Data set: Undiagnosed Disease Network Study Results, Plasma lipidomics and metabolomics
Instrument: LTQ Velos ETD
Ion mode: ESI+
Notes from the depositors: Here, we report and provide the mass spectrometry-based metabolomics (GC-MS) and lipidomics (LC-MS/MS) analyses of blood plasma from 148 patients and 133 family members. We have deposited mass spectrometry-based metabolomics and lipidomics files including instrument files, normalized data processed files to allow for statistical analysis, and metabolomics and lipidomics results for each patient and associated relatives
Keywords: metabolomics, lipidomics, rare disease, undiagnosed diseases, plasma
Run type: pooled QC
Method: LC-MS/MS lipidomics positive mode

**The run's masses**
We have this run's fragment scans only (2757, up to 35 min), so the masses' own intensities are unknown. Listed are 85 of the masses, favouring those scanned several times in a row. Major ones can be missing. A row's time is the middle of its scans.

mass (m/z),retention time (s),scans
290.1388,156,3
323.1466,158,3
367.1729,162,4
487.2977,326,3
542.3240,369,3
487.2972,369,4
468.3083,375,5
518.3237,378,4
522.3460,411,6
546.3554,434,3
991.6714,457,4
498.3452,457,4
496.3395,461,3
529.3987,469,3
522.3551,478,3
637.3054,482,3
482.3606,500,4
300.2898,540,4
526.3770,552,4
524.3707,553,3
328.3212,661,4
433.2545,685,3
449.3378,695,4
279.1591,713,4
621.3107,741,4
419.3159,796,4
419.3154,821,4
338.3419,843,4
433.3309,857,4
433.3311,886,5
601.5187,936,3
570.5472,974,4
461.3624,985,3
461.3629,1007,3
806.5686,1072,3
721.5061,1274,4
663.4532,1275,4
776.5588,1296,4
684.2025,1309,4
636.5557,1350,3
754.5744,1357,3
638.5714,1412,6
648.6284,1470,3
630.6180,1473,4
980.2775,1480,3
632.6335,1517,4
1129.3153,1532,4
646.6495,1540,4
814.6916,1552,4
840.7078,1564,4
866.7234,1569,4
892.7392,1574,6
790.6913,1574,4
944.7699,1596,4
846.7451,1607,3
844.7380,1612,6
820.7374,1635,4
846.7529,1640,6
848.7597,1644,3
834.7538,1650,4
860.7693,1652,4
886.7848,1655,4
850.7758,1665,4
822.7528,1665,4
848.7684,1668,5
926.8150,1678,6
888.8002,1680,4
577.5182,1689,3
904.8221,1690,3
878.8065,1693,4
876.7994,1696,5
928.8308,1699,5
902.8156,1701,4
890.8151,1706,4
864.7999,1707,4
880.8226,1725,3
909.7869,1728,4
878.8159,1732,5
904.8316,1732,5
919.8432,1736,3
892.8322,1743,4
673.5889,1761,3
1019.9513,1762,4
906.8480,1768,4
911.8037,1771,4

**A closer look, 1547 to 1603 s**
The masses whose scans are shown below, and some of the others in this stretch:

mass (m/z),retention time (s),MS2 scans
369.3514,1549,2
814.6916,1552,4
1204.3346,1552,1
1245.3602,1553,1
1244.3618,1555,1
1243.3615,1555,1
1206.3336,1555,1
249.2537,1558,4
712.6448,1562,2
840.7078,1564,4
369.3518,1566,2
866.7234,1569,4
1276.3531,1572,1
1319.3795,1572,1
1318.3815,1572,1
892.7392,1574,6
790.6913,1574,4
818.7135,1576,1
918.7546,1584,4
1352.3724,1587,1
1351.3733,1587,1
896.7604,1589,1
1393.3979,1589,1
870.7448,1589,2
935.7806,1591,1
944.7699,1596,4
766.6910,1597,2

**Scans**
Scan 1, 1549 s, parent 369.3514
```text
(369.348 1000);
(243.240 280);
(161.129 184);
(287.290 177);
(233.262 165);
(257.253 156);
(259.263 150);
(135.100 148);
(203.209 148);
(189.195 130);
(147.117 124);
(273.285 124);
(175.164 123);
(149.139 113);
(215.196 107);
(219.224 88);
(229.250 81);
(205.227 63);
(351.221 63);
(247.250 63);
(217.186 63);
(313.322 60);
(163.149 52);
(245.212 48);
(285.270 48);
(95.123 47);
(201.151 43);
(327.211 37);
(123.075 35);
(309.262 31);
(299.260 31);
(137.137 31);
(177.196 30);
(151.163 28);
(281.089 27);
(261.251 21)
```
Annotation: Small ions: 149.139 C5H17N4O+, 147.117 C11H15+. No confident formula. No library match.

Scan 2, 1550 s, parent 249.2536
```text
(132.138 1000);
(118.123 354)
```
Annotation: Small ions: 132.138 C7H18NO+, 118.123 C6H16NO+. No confident formula. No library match.

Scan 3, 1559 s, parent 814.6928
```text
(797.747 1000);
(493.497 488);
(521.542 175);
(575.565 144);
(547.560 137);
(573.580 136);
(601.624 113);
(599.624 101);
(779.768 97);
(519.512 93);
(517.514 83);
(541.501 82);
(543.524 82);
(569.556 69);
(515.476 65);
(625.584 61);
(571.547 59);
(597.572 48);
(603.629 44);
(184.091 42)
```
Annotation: Best ion formula, uncertain: C51H92NO6+. A better scan would help confirm this.

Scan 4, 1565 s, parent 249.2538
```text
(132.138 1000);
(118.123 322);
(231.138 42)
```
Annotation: Small ions: 132.138 C7H18NO+, 118.123 C6H16NO+. No confident formula. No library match.

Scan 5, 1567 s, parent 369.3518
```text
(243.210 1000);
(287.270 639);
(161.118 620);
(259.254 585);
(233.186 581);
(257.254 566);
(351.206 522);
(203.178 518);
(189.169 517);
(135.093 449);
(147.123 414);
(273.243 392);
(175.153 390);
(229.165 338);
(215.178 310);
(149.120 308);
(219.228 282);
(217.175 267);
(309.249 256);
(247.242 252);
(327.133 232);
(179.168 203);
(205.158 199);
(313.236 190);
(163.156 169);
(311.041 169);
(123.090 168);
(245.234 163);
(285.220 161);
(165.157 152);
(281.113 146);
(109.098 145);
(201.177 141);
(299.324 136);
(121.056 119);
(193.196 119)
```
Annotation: Composition C27H45+; not identified further. A better scan would help confirm this.

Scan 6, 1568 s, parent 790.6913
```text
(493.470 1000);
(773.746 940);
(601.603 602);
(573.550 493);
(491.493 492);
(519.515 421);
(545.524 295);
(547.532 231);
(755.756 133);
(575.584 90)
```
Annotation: Composition C49H92NO6+; not identified further. A better scan would help confirm this.

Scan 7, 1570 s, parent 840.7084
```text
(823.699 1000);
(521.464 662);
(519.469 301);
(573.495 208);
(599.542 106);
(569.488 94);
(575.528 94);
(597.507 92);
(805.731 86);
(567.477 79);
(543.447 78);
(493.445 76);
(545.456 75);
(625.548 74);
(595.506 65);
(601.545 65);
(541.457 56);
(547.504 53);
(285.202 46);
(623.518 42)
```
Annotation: Best ion formula, uncertain: C53H94NO6+. A better scan would help confirm this.

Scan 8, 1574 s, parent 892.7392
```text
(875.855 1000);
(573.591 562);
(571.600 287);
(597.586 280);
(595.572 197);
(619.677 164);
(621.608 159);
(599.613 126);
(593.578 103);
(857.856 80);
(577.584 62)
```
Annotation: Best ion formula, uncertain: C57H98NO6+. A better scan would help confirm this.

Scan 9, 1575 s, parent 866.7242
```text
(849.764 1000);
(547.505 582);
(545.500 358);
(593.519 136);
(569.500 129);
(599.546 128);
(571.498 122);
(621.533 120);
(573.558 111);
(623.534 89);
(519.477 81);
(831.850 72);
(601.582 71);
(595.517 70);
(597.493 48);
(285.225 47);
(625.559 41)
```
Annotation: Best ion formula, uncertain: C55H96NO6+.

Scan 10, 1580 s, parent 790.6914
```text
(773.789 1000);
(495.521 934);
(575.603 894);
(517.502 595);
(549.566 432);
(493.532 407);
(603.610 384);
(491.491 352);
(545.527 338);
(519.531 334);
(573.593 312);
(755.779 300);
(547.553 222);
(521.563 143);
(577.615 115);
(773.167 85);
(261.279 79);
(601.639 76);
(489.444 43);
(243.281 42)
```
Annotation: Best ion formula, uncertain: C49H92NO6+.

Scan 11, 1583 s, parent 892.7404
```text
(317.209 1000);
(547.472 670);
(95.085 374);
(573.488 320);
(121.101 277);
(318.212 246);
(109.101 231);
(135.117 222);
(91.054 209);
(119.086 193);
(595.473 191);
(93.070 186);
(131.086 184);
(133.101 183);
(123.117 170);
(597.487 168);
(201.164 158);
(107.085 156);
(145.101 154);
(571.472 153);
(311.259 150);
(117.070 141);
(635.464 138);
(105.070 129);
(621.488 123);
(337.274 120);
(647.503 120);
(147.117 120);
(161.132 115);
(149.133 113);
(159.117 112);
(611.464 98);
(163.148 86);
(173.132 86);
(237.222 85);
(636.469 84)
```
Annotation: Composition C57H98NO6+; not identified further. (p = 1.00). Class: Glycerolipids.
Peaks: 91.054 C7H7+; 93.070 C7H9+; 95.085 C7H11+; 105.070 C8H9+; 107.085 C8H11+; 109.101 C8H13+; 117.070 C9H9+; 119.086 C9H11+; 121.101 C9H13+; 123.117 C9H15+; 131.086 C10H11+; 133.101 C10H13+; 135.117 C10H15+; 145.101 C11H13+; 147.117 C11H15+; 149.133 C11H17+; 159.117 C12H15+; 161.132 C12H17+; 163.148 C12H19+; 173.132 C13H17+; 201.164 C15H21+; 237.222 C16H29O+; 311.259 C19H35O3+; 337.274 C21H37O3+; 547.472 C35H63O4+; 571.472 C37H63O4+; 573.488 C37H65O4+; 595.473 C39H63O4+; 597.487 C39H65O4+; 621.488 C41H65O4+; 635.464 C41H63O5+; 647.503 C43H67O4+

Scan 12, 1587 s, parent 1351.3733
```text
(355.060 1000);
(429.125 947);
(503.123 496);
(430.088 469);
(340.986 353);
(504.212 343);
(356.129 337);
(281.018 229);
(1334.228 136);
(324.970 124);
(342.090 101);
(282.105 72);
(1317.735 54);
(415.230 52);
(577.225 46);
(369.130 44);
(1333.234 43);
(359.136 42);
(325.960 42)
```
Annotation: Reads as siloxane background ion. A better scan would help confirm this. (p = 0.93)

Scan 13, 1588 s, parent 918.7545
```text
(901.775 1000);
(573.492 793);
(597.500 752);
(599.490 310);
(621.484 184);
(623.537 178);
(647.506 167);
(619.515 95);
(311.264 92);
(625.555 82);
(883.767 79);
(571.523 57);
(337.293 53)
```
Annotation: Composition C59H100NO6+; not identified further.

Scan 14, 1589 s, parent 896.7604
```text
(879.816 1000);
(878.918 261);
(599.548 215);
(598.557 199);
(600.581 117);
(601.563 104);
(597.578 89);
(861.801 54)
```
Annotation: Best ion formula, uncertain: C57H100NO6+. The selected precursor is its M+2 isotope peak.

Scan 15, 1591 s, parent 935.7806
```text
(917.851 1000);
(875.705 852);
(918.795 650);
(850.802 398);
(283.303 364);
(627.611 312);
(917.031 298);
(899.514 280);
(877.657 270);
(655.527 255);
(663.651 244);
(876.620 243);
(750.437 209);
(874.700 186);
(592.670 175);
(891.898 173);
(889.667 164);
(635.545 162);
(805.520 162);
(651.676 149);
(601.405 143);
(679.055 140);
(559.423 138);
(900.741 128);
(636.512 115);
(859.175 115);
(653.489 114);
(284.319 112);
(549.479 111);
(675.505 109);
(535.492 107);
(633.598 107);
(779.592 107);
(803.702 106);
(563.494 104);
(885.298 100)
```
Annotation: Best ion formula, uncertain: C59H103N2O6+. Another ion of the same compound would help confirm this.

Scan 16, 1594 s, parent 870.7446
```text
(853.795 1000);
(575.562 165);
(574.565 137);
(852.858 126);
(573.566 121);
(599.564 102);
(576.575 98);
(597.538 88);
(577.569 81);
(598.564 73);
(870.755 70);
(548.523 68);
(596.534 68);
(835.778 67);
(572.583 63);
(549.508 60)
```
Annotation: Composition C55H98NO6+; not identified further. The selected precursor is its M+2 isotope peak.

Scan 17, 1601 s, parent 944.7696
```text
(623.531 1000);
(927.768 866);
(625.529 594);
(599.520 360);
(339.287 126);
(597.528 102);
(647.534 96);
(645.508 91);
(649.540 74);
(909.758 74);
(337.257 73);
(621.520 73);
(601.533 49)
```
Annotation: Best ion formula, uncertain: C61H102NO6+. A better scan would help confirm this. (p = 0.83).
Peaks: 597.528 C43H67N+•; 599.520 C43H67O+; 601.533 C43H69O+; 645.508 C40H69O6+; 649.540 C40H73O6+; 927.768 C61H101NO5+•

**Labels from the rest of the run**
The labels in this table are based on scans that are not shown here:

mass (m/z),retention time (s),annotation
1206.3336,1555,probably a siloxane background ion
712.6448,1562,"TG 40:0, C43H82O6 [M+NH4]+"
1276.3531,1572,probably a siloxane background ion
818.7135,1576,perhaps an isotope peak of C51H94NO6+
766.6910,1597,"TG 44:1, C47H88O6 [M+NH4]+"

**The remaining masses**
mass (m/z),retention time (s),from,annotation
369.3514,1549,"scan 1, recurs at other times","unlabelled (perhaps background, or a peak's tail)"
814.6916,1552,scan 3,tentatively C51H92NO6+
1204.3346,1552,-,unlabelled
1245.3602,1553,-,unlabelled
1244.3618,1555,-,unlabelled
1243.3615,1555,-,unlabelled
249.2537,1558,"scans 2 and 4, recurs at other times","unlabelled (perhaps background, or a peak's tail)"
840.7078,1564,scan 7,tentatively C53H94NO6+
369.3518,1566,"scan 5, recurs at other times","probably C27H45+ (perhaps background, or a peak's tail)"
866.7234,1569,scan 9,tentatively C55H96NO6+
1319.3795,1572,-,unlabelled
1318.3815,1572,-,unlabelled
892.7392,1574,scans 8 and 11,tentatively C57H98NO6+
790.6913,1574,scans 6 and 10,probably C49H92NO6+
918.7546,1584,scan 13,probably C59H100NO6+
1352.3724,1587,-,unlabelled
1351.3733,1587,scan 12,probably a siloxane background ion
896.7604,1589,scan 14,perhaps an isotope peak of C57H100NO6+
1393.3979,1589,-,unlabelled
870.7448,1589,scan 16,perhaps an isotope peak of C55H98NO6+
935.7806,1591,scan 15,tentatively C59H103N2O6+
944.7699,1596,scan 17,tentatively C61H102NO6+